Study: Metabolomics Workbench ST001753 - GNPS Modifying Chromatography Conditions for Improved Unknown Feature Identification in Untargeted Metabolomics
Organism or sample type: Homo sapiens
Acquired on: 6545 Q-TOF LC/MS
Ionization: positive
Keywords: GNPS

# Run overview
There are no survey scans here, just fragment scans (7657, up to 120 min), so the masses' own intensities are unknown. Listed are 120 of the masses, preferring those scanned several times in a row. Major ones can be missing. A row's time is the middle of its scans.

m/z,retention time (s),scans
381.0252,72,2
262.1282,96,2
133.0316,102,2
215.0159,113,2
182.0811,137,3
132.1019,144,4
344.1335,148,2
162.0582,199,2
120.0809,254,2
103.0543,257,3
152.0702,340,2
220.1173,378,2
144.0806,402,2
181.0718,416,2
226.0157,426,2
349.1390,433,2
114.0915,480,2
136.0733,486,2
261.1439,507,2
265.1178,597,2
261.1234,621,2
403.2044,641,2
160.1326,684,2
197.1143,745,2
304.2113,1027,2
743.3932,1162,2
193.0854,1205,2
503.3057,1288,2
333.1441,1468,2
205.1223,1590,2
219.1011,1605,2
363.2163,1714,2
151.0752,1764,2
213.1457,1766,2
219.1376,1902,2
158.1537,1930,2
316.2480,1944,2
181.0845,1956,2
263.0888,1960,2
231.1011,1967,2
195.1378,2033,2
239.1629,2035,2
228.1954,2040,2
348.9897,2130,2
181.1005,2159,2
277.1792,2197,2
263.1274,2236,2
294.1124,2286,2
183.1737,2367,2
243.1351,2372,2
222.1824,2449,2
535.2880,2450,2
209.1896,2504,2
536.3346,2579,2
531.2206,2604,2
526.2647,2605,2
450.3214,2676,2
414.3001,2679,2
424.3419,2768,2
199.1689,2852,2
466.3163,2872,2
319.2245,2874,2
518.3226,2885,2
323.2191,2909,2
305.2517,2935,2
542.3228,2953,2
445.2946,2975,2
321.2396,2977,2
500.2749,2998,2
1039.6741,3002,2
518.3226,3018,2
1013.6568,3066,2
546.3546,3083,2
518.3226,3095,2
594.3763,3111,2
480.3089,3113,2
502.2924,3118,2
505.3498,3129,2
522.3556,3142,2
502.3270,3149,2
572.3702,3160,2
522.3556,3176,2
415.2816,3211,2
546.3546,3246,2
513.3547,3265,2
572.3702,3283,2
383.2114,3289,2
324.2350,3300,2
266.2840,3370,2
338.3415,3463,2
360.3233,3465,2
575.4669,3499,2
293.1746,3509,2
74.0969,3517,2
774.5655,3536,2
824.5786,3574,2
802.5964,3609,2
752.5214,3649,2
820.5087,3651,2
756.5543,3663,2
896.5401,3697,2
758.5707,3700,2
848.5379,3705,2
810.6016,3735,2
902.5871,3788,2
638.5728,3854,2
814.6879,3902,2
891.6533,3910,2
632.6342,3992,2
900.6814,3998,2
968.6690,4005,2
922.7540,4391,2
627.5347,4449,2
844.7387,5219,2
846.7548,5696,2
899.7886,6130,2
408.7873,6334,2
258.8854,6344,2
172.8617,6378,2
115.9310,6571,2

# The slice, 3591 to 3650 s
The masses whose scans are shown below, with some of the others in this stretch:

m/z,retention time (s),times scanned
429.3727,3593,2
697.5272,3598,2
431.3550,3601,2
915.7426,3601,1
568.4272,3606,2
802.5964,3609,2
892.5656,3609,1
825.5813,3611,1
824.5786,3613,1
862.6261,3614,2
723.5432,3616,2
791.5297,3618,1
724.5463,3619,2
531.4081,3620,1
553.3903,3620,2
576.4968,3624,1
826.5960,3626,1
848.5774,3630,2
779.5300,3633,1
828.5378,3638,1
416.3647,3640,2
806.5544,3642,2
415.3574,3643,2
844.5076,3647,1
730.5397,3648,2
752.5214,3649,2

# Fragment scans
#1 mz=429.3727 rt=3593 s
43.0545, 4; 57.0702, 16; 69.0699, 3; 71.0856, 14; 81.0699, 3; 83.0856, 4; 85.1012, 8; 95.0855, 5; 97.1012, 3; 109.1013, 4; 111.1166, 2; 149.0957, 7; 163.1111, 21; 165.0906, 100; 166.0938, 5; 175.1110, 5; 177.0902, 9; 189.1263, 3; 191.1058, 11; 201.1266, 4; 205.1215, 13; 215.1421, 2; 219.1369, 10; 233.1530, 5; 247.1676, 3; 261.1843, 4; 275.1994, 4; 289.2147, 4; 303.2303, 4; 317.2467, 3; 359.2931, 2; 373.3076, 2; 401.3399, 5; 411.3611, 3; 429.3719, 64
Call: Ion formula C29H49O2+; adduct and structure open. Estimated probability 0.99. Class: Prenol lipids.
Fragment ions:
- 57.0702 = C4H9+
- 71.0856 = C5H11+
- 85.1012 = C6H13+
- 95.0855 = C7H11+
- 149.0957 = C10H13O+
- 163.1111 = C11H15O+
- 165.0906 = C10H13O2+
- 175.1110 = C12H15O+
- 177.0902 = C11H13O2+
- 191.1058 = C12H15O2+
- 205.1215 = C13H17O2+
- 219.1369 = C14H19O2+
- 233.1530 = C15H21O2+
- 289.2147 = C19H29O2+
- 401.3399 = C27H45O2+ (C2H4 lost)
- 429.3719 = precursor

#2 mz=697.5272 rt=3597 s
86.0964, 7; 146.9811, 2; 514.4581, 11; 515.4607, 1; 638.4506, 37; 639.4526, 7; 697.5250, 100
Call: [M+Na]+ of SM 32:1;O2, C37H75N2O6P. Estimated probability 0.91.
Fragment ions:
- 86.0964 = C5H12N+
- 146.9811 = C2H5NaO4P+
- 638.4506 = C34H66NNaO6P+ (C3H9N lost)
- 697.5250 = precursor

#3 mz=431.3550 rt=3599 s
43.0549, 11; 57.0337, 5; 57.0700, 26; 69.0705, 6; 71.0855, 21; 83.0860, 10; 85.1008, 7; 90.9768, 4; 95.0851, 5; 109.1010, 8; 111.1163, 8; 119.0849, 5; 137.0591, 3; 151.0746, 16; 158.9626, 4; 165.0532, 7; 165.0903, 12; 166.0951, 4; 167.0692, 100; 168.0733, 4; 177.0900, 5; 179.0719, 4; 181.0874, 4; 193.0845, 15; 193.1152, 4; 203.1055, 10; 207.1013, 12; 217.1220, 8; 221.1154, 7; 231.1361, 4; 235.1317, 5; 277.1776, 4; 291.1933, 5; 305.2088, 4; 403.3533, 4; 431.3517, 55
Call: Ion C28H47O3+, likely [M+H]+ of C28H46O3; structure open. Estimated probability 0.75. Class: Prenol lipids.
Fragment ions:
- 43.0549 = C3H7+
- 57.0337 = C3H5O+
- 57.0700 = C4H9+
- 69.0705 = C5H9+
- 71.0855 = C5H11+
- 83.0860 = C6H11+
- 85.1008 = C6H13+
- 95.0851 = C7H11+
- 109.1010 = C8H13+
- 111.1163 = C8H15+
- 119.0849 = C9H11+
- 151.0746 = C9H11O2+
- 165.0903 = C10H13O2+
- 167.0692 = C9H11O3+
- 177.0900 = C11H13O2+
- 193.0845 = C11H13O3+
- 203.1055 = C13H15O2+
- 207.1013 = C12H15O3+
- 217.1220 = C14H17O2+
- 235.1317 = C14H19O3+
- 291.1933 = C18H27O3+
- 431.3517 = precursor
Possible structures for C28H46O3 [M+H]+ (probability):
- CC(=CCC1=C(O)C(C)=C(C)C(=O)C1=O)CCCC(C)CCCC(C)CCCC(C)C: 0.25
- CC1=C(C)C2=C(CCC(C)(CCCC(C)CCCC(C)CCCC(C)C)O2)C(=O)C1=O: 0.19
- 2-hexadecyl-2,7,8-trimethyl-3,4-dihydrochromene-5,6-dione, CCCCCCCCCCCCCCCCC1(C)CCC2=C(O1)C(C)=C(C)C(=O)C2=O: 0.03
- something else: 0.53

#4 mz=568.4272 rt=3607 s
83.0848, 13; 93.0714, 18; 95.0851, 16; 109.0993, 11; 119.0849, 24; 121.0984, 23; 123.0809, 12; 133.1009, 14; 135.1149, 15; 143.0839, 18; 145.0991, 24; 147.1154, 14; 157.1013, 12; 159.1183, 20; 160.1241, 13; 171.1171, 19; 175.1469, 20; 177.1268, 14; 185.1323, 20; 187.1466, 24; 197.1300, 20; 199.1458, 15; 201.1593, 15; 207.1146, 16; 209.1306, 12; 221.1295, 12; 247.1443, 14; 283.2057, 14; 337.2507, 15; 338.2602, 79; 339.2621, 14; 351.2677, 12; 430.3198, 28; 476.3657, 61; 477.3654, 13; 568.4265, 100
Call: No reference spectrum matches. Formula: undetermined. Neutral losses: C3H9NO2 to 477.3654. By mass alone: 171.1171 C13H15+, 157.1013 C12H13+, 133.1009 C10H13+, 123.0809 C8H11O+, 119.0849 C9H11+, 95.0851 C7H11+, 83.0848 C6H11+.

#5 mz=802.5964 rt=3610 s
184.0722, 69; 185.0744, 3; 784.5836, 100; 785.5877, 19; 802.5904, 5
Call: Ion C44H85NO9P+, likely [M+H]+ of C44H84NO9P; structure open. Estimated probability 0.80. Class: Glycerophospholipids.
Fragment ions:
- 184.0722 = C5H15NO4P+
- 784.5836 = C44H83NO8P+ (H2O lost)
- 802.5904 = precursor

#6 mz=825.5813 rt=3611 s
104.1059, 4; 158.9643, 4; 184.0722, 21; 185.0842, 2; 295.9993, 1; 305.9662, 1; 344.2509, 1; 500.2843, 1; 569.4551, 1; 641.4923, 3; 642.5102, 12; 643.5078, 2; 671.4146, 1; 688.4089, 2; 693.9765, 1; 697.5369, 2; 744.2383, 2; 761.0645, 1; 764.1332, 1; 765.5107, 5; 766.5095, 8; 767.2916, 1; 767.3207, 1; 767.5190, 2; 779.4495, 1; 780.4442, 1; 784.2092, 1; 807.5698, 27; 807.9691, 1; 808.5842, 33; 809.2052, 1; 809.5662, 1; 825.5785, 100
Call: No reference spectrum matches. Formula: undetermined. Neutral losses: H2O to 807.5698, C3H9N to 766.5095. By mass alone: 104.1059 C5H14NO+.

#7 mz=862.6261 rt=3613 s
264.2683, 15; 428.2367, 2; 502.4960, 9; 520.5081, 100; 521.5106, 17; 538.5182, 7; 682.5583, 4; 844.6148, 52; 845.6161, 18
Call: Ion C46H88NO13+, likely [M+H]+ of C46H87NO13; structure open. Estimated probability 0.97.
Fragment ions:
- 264.2683 = C18H34N+
- 502.4960 = C34H64NO+
- 520.5081 = C34H66NO2+
- 538.5182 = C34H68NO3+
- 844.6148 = C46H86NO12+ (H2O lost)

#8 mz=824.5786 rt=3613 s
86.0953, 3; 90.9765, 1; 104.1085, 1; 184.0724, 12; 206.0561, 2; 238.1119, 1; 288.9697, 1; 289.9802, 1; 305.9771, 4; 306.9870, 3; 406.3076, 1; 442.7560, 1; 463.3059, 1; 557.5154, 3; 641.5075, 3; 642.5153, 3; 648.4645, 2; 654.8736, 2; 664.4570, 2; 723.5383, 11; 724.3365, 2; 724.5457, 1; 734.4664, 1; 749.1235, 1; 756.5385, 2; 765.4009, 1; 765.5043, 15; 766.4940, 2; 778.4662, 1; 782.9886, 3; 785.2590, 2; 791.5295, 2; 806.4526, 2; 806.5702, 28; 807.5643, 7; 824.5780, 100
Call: Comes out with scan 5, and the two masses fit one molecule, C44H84NO9P, as [M+H]+ there and [M+Na]+ here. That would make the ion C44H84NNaO9P+.

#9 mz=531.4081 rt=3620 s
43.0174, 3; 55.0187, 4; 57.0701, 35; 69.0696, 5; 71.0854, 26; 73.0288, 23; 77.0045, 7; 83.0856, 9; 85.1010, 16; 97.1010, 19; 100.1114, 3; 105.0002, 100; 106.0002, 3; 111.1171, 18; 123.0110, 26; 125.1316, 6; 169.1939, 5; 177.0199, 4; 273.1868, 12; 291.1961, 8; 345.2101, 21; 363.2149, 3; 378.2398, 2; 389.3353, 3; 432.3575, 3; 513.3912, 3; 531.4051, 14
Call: Level 3: C30H58O5S | [M+H]+ | CCCCCCCCCCCCOC(=O)CCSCCC(=O)OCCCCCCC(O)CCCCC or isomer Chain, branch and double-bond positions are not determined.
Fragment ions:
- 71.0854 = C5H11+
- 73.0288 = C3H5O2+
- 77.0045 = C2H5OS+
- 83.0856 = C6H11+
- 85.1010 = C6H13+
- 97.1010 = C7H13+
- 105.0002 = C3H5O2S+
- 111.1171 = C8H15+
- 123.0110 = C3H7O3S+
- 125.1316 = C9H17+
- 169.1939 = C12H25+
- 273.1868 = C15H29O2S+
- 291.1961 = C18H27O3+
- 345.2101 = C18H33O4S+
- 531.4051 = precursor

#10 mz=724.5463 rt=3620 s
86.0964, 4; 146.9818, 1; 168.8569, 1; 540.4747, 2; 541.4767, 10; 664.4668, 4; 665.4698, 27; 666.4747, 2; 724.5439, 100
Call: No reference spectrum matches. Formula: undetermined. Neutral losses: C3H9N to 665.4698. By mass alone: 86.0964 C5H12N+.

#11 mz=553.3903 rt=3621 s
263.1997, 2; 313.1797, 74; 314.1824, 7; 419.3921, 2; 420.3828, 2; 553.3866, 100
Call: Elutes with scan 9, and the two masses fit one molecule, C30H58O5S, as [M+H]+ there and [M+Na]+ here. The ion is then C30H58NaO5S+.
Fragment ions:
- 313.1797 = C15H30NaO3S+
- 553.3866 = precursor
Possible structures for C30H58O5S [M+Na]+ (probability):
- Didodecyl 3,3'-sulphinylbispropionate, CCCCCCCCCCCCOC(=O)CC[S+]([O-])CCC(=O)OCCCCCCCCCCCC: 0.37
- something else: 0.63

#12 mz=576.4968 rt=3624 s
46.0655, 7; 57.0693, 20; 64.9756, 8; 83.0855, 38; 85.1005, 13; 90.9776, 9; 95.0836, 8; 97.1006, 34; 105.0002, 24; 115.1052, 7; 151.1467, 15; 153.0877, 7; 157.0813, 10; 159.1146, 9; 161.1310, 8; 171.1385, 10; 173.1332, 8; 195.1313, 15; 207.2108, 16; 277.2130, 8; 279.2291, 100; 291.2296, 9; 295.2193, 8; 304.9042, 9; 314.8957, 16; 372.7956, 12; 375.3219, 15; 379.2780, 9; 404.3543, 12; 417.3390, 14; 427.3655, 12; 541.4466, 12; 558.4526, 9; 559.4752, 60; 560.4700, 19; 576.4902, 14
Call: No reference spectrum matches. Formula: undetermined. By mass alone: 171.1385 C10H19O2+, 97.1006 C7H13+, 85.1005 C6H13+, 83.0855 C6H11+, 57.0693 C4H9+, 46.0655 C2H8N+.

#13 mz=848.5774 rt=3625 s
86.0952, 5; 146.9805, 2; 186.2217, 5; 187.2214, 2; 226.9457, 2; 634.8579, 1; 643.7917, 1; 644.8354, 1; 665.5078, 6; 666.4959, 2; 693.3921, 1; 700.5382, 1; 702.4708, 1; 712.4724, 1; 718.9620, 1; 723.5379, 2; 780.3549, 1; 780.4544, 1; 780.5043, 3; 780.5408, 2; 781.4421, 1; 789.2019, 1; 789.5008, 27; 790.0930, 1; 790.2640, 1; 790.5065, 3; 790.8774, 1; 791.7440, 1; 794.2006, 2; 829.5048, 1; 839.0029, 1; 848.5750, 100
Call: Probably PC 38:4;O, C46H84NO9P, as [M+Na]+. Estimated probability 0.76.
Fragment ions:
- 86.0952 = C5H12N+
- 146.9805 = C2H5NaO4P+
- 186.2217 = C12H28N+
- 789.5008 = C43H75NaO9P+ (C3H9N lost)
- 848.5750 = precursor

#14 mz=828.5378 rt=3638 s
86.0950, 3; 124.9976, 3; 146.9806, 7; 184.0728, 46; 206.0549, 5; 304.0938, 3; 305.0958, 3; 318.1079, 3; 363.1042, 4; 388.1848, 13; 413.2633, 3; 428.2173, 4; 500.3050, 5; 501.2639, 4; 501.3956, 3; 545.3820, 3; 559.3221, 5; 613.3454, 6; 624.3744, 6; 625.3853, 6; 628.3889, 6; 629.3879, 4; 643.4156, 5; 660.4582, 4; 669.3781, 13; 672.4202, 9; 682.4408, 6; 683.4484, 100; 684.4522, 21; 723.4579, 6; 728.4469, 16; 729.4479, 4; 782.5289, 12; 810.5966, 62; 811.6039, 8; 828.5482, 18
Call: Tentative composition C44H79NO11P+. Estimated probability 0.51.
Fragment ions:
- 184.0728 = C5H15NO4P+
- 559.3221 = C25H52O11P+
- 625.3853 = C34H58O8P+
- 643.4156 = C31H64O11P+
- 669.3781 = C35H58O10P+
- 672.4202 = C35H63NO9P+
- 682.4408 = C37H65NO8P+
- 723.4579 = C40H68O9P+
- 728.4469 = C38H67NO10P+
- 782.5289 = C43H77NO9P+ (CH2O2 lost)
Possible structures for C44H78NO11P [M+H]+ (probability):
- CCCCCC=CCC1C(=CC2OC2CCCC(=O)OC(COC(=O)CCCCCCCCCCCCCCC)COP(=O)([O-])OCC[N+](C)(C)C)C(=O)CC1O: 0.45
- something else: 0.55

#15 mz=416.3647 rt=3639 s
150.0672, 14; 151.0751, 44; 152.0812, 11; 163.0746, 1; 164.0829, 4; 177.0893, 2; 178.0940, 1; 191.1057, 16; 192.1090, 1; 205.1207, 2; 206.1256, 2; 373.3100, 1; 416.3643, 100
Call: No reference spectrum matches. Tentative formulas, best first: C24H51NO2P+, score 0.11.

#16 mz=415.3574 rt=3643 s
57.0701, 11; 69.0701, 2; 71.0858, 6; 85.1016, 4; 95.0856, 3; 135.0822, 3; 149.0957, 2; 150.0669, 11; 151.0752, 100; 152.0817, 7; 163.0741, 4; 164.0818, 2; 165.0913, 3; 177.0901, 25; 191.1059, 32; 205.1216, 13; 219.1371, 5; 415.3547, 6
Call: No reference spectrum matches. Tentative formulas, best first: C28H47O2+, score 0.85. Under C28H47O2+: fragments: 219.1371 C14H19O2+, 205.1216 C13H17O2+, 191.1059 C12H15O2+, 177.0901 C11H13O2+, 151.0752 C9H11O2+, 85.1016 C6H13+, 71.0858 C5H11+, 57.0701 C4H9+.

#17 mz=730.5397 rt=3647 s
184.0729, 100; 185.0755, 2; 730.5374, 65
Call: Probably PC 32:2, C40H76NO8P, as [M+H]+. Estimated probability 0.82.
Fragment ions:
- 184.0729 = C5H15NO4P+
- 730.5374 = precursor

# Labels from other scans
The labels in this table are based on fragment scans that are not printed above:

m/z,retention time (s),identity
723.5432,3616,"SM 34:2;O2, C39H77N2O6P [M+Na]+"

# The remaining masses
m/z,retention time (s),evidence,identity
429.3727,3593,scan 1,C29H49O2+
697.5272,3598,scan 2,"SM 32:1;O2, C37H75N2O6P [M+Na]+"
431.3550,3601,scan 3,probably C28H46O3 [M+H]+
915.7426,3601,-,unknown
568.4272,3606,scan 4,unknown
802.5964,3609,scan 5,probably C44H84NO9P [M+H]+
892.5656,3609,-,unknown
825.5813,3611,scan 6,unknown
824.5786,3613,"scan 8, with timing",probably [M+Na]+ of the molecule that gives 802.5964 (C44H84NO9P)
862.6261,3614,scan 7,probably C46H87NO13 [M+H]+
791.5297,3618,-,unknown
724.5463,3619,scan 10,unknown
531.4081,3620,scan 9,"tentatively CCCCCCCCCCCCOC(=O)CCSCCC(=O)OCCCCCCC(O)CCCCC or an isomer, C30H58O5S [M+H]+, usually a lab contaminant"
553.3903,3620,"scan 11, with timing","probably [M+Na]+ of the molecule that gives 531.4081 (tentatively CCCCCCCCCCCCOC(=O)CCSCCC(=O)OCCCCCCC(O)CCCCC or an isomer), usually a lab contaminant"
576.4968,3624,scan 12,unknown
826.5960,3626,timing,probably [M+H]+ of the molecule that gives 848.5774 (likely PC 38:4;O)
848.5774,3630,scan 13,"likely PC 38:4;O, C46H84NO9P [M+Na]+"
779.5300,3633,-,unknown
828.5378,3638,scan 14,tentatively C44H79NO11P+
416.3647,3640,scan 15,unknown
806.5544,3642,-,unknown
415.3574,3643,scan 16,unknown
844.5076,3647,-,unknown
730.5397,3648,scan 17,"likely PC 32:2, C40H76NO8P [M+H]+"
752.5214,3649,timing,probably [M+Na]+ of the molecule that gives 730.5397 (likely PC 32:2)

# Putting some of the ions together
- At 3609 s, 2 masses probably come from one molecule, C44H84NO9P: 802.5964 [M+H]+ and 824.5786 [M+Na]+.
- At 3620 s, 2 masses probably come from one molecule, tentatively CCCCCCCCCCCCOC(=O)CCSCCC(=O)OCCCCCCC(O)CCCCC or an isomer (C30H58O5S), usually a lab contaminant: 531.4081 [M+H]+ and 553.3903 [M+Na]+.
- At 3630 s, 2 masses probably come from one molecule, likely PC 38:4;O (C46H84NO9P): 848.5774 [M+Na]+ and 826.5960 [M+H]+.
- At 3648 s, 2 masses probably come from one molecule, likely PC 32:2 (C40H76NO8P): 730.5397 [M+H]+ and 752.5214 [M+Na]+.